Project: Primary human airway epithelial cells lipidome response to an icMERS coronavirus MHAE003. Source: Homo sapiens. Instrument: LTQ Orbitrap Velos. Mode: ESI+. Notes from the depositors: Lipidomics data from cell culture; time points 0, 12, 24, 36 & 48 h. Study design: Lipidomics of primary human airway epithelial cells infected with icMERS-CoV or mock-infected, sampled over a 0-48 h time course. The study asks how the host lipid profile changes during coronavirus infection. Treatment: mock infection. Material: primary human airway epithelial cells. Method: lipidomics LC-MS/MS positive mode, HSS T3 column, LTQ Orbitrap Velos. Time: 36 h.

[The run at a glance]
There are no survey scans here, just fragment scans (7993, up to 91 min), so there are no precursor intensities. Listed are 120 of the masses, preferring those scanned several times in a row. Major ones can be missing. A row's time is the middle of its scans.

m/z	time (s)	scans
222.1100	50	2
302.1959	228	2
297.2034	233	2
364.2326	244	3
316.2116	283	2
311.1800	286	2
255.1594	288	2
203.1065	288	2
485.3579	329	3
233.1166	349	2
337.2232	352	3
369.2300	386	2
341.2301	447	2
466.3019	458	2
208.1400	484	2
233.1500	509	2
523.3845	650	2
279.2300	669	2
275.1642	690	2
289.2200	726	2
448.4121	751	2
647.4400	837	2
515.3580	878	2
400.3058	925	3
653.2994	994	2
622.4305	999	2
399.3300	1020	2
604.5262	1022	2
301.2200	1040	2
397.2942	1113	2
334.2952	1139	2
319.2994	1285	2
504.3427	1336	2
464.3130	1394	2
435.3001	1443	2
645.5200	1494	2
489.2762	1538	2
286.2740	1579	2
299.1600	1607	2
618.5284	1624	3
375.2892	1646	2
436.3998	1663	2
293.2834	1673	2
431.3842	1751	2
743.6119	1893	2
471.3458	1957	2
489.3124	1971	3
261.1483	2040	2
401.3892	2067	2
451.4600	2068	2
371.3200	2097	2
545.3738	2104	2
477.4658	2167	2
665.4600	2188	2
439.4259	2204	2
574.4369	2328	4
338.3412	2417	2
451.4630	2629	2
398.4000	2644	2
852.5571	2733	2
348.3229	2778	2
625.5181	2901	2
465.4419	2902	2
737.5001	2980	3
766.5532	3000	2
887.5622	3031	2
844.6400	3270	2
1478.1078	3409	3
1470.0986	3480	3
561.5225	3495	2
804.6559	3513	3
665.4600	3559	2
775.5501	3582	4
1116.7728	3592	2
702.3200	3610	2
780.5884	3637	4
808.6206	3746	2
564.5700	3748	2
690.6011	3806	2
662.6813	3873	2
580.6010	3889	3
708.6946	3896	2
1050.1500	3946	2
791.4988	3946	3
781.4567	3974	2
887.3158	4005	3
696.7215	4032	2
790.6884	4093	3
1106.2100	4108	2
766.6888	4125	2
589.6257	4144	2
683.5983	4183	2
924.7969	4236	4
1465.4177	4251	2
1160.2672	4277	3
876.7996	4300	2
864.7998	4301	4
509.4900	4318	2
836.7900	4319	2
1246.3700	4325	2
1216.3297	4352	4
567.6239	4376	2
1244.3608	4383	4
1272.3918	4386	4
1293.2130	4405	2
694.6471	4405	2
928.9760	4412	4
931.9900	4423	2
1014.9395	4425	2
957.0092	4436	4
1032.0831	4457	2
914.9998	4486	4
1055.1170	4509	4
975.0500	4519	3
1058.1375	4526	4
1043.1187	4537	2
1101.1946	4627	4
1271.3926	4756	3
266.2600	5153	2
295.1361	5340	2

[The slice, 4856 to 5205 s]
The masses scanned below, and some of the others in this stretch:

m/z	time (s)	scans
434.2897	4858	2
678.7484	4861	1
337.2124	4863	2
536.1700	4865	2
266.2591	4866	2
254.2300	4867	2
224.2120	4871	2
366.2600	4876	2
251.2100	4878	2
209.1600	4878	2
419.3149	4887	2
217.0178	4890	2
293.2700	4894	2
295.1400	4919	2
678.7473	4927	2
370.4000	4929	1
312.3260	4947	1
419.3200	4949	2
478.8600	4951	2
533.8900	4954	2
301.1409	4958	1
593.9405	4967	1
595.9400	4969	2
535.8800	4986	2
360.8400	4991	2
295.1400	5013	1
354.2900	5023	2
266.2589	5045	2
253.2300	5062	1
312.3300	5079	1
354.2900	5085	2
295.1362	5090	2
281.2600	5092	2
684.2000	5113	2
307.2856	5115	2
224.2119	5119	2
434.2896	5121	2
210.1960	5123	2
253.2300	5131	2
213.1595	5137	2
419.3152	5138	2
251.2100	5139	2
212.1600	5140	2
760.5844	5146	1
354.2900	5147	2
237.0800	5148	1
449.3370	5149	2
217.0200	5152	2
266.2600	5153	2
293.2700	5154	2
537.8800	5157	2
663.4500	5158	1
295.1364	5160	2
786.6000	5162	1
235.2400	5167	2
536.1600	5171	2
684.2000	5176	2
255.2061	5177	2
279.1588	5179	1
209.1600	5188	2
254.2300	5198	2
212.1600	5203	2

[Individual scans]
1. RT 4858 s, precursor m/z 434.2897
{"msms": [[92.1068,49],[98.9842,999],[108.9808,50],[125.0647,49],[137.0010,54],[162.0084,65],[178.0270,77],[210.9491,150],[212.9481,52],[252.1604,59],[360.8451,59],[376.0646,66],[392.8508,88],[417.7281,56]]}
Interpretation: Best ion formula, uncertain: C25H40NO5+. A better scan would help confirm this.

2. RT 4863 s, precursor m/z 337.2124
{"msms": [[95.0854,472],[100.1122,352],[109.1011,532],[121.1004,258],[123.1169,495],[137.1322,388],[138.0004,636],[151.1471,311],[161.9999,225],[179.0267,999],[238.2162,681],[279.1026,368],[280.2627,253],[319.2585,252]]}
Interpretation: Fragments with one fitting formula: 137.1322 C10H17+, 123.1169 C9H15+, 109.1011 C8H13+, 100.1122 C6H14N+, 95.0854 C7H11+.

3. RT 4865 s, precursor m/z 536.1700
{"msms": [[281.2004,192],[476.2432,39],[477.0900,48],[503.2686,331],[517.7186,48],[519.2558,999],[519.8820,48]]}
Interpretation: Reads as siloxane background ion. A better scan would help confirm this.

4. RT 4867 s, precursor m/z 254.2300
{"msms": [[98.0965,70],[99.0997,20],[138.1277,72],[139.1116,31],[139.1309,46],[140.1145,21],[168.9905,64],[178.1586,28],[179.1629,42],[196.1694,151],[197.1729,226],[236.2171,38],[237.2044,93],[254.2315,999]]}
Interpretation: Best ion formula, uncertain: C15H29N2O+. What was isolated is the M+1 isotope of that ion.

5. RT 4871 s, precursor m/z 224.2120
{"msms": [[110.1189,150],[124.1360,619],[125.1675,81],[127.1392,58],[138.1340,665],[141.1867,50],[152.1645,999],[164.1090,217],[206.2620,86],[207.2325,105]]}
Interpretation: Composition C13H26N3+; not identified further. A better scan would help confirm this. Much of the strong signal is not assigned to this ion.

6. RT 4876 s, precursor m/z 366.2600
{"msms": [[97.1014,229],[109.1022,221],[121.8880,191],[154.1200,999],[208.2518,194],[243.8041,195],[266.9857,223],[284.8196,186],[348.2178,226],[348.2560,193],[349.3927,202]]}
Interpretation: Fragments with one fitting formula: 109.1022 C8H13+, 97.1014 C7H13+.

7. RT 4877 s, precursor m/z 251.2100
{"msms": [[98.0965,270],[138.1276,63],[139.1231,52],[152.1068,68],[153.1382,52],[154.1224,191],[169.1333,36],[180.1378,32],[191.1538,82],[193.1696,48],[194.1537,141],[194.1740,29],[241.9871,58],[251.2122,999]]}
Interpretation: Ranked ion formulas (unconfirmed): C15H27N2O+ 0.89. If right, neutral C15H26N2O, [M+H]+. Assuming C15H27N2O+: fragment formulas: 194.1537 C12H20NO+, 193.1696 C12H21N2+, 191.1538 C12H19N2+, 180.1378 C11H18NO+, 169.1333 C9H17N2O+, 154.1224 C9H16NO+, 153.1382 C9H17N2+, 152.1068 C9H14NO+, 139.1231 C8H15N2+, 138.1276 C9H16N+, 98.0965 C6H12N+.

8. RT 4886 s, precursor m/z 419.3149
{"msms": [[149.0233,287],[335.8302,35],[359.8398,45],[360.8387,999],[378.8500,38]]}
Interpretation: Best ion formula, uncertain: C26H43O4+. A better scan would help confirm this. Much of the strong signal is not assigned to this ion.

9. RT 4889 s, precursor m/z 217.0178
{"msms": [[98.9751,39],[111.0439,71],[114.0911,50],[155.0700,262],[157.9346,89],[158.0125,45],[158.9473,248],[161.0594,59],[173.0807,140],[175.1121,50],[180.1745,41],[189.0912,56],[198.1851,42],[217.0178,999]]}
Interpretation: No confident match or formula.

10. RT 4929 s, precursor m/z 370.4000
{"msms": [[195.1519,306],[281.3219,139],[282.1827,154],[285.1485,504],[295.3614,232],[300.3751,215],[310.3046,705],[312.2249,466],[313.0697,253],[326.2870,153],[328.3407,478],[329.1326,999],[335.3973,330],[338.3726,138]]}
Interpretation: Losses from the precursor: CH4O to 338.3726.

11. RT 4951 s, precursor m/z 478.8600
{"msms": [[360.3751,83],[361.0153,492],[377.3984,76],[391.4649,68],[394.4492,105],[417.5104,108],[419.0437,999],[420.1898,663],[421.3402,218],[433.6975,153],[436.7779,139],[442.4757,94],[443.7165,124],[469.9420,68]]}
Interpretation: Reads as inorganic or metal-containing ion. A better scan would help confirm this.

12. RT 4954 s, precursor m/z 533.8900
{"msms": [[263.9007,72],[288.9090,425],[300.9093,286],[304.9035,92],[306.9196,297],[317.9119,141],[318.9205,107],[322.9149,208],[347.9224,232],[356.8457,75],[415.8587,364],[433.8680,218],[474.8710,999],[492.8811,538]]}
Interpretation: Reads as inorganic or metal-containing ion.

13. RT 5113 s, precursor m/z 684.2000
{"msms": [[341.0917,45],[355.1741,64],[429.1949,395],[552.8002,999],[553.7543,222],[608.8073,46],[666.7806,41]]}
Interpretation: Reads as siloxane background ion. A better scan would help confirm this.

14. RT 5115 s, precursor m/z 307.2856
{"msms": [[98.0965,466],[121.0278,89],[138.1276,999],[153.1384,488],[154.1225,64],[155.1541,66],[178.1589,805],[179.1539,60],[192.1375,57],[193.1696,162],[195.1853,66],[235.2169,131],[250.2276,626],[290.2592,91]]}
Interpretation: C18H35N4+; most likely C18H34N4 as [M+H]+. No structure assigned.
Annotated peaks:
98.0965 C6H12N+
138.1276 C9H16N+ (C9H19N3 lost)
153.1384 C9H17N2+ (C9H18N2 lost)
155.1541 C9H19N2+ (C9H16N2 lost)
178.1589 C12H20N+ (C6H15N3 lost)
179.1539 C11H19N2+ (C7H16N2 lost)
193.1696 C12H21N2+ (C6H14N2 lost)
195.1853 C12H23N2+ (C6H12N2 lost)
235.2169 C15H27N2+ (C3H8N2 lost)
250.2276 C15H28N3+ (C3H7N lost)
290.2592 C18H32N3+ (NH3 lost)
Ranked candidates for C18H34N4 [M+H]+:
CC1(C)CC(=NN=C2CC(C)(C)NC(C)(C)C2)CC(C)(C)N1 (0.22)
CCC1CC(=NN=C2CC(C)(C)NC(C)(C)C2)CC(C)(C)N1 (0.09)
none of these (0.69)

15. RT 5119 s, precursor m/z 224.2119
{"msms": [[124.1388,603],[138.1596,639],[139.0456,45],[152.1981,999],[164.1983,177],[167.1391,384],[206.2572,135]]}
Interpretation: Composition C13H26N3+; not identified further. A better scan would help confirm this. Much of the strong signal is not assigned to this ion.

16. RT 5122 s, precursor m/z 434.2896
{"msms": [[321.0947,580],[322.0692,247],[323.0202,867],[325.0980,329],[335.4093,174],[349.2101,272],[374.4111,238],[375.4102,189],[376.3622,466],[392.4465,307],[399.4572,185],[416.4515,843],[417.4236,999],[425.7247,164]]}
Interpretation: Best ion formula, uncertain: C25H40NO5+. A better scan would help confirm this. Much of the strong signal is not assigned to this ion.

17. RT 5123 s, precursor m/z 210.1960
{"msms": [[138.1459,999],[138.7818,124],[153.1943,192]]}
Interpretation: Composition C12H24N3+; not identified further. A better scan would help confirm this. Much of the strong signal is not assigned to this ion.

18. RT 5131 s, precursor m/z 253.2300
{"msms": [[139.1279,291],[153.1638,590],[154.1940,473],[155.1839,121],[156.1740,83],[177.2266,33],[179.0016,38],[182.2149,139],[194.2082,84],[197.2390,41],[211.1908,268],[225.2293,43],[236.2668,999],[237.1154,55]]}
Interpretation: No annotation.

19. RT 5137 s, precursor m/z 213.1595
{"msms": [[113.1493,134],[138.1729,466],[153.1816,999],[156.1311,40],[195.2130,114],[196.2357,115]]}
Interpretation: Composition C11H21N2O2+; not identified further. A better scan would help confirm this. Much of the strong signal is not assigned to this ion.

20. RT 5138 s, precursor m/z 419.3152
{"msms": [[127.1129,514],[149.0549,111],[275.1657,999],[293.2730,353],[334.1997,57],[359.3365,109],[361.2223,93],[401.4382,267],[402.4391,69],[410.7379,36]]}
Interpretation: Best ion formula, uncertain: C26H43O4+.
Annotated peaks:
127.1129 C8H15O+
275.1657 C17H23O3+ (C9H20O lost)

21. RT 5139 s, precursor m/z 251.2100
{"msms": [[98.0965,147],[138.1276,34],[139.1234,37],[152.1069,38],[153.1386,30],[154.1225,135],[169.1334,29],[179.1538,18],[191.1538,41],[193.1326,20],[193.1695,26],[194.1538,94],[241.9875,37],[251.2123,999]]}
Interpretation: Ranked ion formulas (unconfirmed): C15H27N2O+ 0.75. If right, neutral C15H26N2O, [M+H]+. Assuming C15H27N2O+: fragments: 194.1538 C12H20NO+, 193.1695 C12H21N2+, 193.1326 C11H17N2O+, 191.1538 C12H19N2+, 179.1538 C11H19N2+, 169.1334 C9H17N2O+, 154.1225 C9H16NO+, 153.1386 C9H17N2+, 152.1069 C9H14NO+, 139.1234 C8H15N2+, 138.1276 C9H16N+, 98.0965 C6H12N+.

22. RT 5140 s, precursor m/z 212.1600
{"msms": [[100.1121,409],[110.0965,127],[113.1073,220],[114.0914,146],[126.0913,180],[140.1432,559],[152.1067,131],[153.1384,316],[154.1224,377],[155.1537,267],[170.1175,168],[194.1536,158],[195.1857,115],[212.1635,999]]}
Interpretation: Unknown.

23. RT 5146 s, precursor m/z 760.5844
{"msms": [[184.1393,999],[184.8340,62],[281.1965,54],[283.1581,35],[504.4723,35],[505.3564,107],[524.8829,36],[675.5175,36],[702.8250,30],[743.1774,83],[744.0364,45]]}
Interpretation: Best ion formula, uncertain: C42H83NO8P+.

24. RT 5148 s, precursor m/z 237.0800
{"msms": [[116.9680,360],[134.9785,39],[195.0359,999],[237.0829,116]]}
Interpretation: Reads as inorganic or metal-containing ion.

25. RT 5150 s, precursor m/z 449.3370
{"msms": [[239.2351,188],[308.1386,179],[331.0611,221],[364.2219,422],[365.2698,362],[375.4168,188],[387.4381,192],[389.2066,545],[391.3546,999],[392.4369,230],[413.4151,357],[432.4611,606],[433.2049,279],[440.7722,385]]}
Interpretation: Best ion formula, uncertain: C26H45N2O4+. A better scan would help confirm this. Much of the strong signal is not assigned to this ion.

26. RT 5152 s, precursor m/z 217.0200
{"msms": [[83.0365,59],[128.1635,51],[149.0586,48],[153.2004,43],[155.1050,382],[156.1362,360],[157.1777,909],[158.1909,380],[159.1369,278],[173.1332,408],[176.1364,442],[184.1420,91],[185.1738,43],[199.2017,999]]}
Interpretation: No annotation.

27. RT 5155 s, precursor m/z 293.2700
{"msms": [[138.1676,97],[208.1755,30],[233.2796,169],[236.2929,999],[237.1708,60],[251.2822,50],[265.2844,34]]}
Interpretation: Composition C17H33N4+; not identified further. A better scan would help confirm this. Much of the strong signal is not assigned to this ion.

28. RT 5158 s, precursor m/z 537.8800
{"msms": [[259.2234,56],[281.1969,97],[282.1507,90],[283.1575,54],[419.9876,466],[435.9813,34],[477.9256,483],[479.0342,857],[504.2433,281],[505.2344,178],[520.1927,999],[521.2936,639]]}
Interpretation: Reads as inorganic or metal-containing ion. A better scan would help confirm this.

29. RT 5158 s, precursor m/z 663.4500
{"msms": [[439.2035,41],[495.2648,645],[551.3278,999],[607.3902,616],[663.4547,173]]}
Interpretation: Likely Tris(2,4-di-tert-butylphenyl)phosphate, CC(C)(C)c1ccc(OP(=O)(Oc2ccc(C(C)(C)C)cc2C(C)(C)C)Oc2ccc(C(C)(C)C)cc2C(C)(C)C)c(C(C)(C)C)c1 (C42H63O4P, [M+H]+).
Annotated peaks:
439.2035 C26H32O4P+
495.2648 C30H40O4P+ (C12H24 lost)
551.3278 C34H48O4P+ (C8H16 lost)
607.3902 C38H56O4P+ (C4H8 lost)
663.4547 C42H64O4P+ precursor
Ranked candidates for C42H63O4P [M+H]+:
Tris(2,4-di-tert-butylphenyl)phosphate, CC(C)(C)c1ccc(OP(=O)(Oc2ccc(C(C)(C)C)cc2C(C)(C)C)Oc2ccc(C(C)(C)C)cc2C(C)(C)C)c(C(C)(C)C)c1 (0.80)
tris(3,5-ditert-butylphenyl) phosphate, CC(C)(C)c1cc(OP(=O)(Oc2cc(C(C)(C)C)cc(C(C)(C)C)c2)Oc2cc(C(C)(C)C)cc(C(C)(C)C)c2)cc(C(C)(C)C)c1 (0.04)
none of these (0.16)

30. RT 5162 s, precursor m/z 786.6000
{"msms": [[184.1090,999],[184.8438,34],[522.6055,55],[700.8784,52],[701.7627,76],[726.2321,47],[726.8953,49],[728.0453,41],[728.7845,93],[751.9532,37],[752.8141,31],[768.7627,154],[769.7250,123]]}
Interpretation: Best ion formula, uncertain: C44H85NO8P+. A better scan would help confirm this.
Annotated peaks:
184.1090 C6H19NO3P+

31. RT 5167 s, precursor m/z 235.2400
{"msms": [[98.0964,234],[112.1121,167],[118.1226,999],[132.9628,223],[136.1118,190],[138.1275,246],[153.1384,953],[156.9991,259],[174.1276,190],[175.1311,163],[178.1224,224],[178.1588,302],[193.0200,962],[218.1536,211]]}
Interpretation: Possibly a dimer of the ion at 118.1226.

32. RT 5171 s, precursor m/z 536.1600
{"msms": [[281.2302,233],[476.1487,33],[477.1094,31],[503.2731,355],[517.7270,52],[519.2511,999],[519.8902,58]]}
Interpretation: Reads as siloxane background ion. A better scan would help confirm this.

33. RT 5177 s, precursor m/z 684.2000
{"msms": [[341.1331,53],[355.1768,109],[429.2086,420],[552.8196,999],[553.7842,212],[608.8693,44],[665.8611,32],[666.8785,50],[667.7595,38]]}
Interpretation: Reads as siloxane background ion. A better scan would help confirm this.

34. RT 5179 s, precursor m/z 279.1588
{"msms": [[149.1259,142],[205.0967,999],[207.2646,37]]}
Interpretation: Best ion formula, uncertain: C16H23O4+. A better scan would help confirm this. Much of the strong signal is not assigned to this ion.

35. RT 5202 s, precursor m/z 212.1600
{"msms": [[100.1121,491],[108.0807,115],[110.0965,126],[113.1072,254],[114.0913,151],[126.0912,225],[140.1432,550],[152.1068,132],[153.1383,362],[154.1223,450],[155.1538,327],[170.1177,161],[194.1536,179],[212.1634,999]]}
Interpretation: No annotation.

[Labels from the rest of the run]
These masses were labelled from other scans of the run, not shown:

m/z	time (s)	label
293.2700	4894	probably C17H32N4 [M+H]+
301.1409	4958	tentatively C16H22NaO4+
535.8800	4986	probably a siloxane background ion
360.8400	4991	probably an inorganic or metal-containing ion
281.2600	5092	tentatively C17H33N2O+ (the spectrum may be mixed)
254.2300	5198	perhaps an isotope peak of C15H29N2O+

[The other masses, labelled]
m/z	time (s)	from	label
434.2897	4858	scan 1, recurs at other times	tentatively C25H40NO5+ (perhaps background, or a peak's tail)
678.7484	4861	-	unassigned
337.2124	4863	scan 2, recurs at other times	unassigned (perhaps background, or a peak's tail)
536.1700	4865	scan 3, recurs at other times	probably a siloxane background ion (perhaps background, or a peak's tail)
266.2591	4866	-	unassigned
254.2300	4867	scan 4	perhaps an isotope peak of C15H29N2O+
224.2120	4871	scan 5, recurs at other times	probably C13H26N3+ (the spectrum may be mixed) (perhaps background, or a peak's tail)
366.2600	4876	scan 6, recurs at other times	unassigned (perhaps background, or a peak's tail)
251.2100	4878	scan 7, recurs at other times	unassigned (perhaps background, or a peak's tail)
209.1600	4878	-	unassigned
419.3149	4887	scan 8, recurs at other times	tentatively C26H43O4+ (the spectrum may be mixed) (perhaps background, or a peak's tail)
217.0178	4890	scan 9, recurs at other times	unassigned (perhaps background, or a peak's tail)
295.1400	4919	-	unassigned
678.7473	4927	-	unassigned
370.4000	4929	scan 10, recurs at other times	unassigned (perhaps background, or a peak's tail)
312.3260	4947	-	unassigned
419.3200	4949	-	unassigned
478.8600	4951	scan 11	probably an inorganic or metal-containing ion
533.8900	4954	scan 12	probably an inorganic or metal-containing ion
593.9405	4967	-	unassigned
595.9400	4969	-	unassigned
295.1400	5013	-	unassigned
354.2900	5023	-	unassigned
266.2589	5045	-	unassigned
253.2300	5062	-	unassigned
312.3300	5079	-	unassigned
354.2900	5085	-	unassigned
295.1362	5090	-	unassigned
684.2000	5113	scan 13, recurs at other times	probably a siloxane background ion (perhaps background, or a peak's tail)
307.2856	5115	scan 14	probably C18H34N4 [M+H]+
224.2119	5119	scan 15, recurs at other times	probably C13H26N3+ (the spectrum may be mixed) (perhaps background, or a peak's tail)
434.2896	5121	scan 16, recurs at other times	tentatively C25H40NO5+ (the spectrum may be mixed) (perhaps background, or a peak's tail)
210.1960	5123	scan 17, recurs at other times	probably C12H24N3+ (the spectrum may be mixed) (perhaps background, or a peak's tail)
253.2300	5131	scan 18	unassigned
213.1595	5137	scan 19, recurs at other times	probably C11H21N2O2+ (the spectrum may be mixed) (perhaps background, or a peak's tail)
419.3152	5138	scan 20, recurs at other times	tentatively C26H43O4+ (perhaps background, or a peak's tail)
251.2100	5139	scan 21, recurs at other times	unassigned (perhaps background, or a peak's tail)
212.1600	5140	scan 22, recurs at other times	unassigned (perhaps background, or a peak's tail)
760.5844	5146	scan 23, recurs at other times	tentatively C42H83NO8P+ (perhaps background, or a peak's tail)
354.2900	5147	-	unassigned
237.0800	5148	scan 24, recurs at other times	probably an inorganic or metal-containing ion (perhaps background, or a peak's tail)
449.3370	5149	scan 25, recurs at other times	tentatively C26H45N2O4+ (the spectrum may be mixed) (perhaps background, or a peak's tail)
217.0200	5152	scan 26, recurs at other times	unassigned (perhaps background, or a peak's tail)
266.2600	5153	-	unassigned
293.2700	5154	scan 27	probably C17H33N4+ (the spectrum may be mixed)
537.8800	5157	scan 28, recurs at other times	probably an inorganic or metal-containing ion (perhaps background, or a peak's tail)
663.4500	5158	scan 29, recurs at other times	likely Tris(2,4-di-tert-butylphenyl)phosphate, C42H63O4P [M+H]+, usually a lab contaminant (perhaps background, or a peak's tail)
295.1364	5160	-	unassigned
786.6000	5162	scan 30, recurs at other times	tentatively C44H85NO8P+ (perhaps background, or a peak's tail)
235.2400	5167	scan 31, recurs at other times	unassigned (perhaps background, or a peak's tail)
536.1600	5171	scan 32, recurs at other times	probably a siloxane background ion (perhaps background, or a peak's tail)
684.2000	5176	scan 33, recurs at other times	probably a siloxane background ion (perhaps background, or a peak's tail)
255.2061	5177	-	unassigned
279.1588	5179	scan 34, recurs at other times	tentatively C16H23O4+ (the spectrum may be mixed) (perhaps background, or a peak's tail)
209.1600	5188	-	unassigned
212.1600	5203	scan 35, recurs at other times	unassigned (perhaps background, or a peak's tail)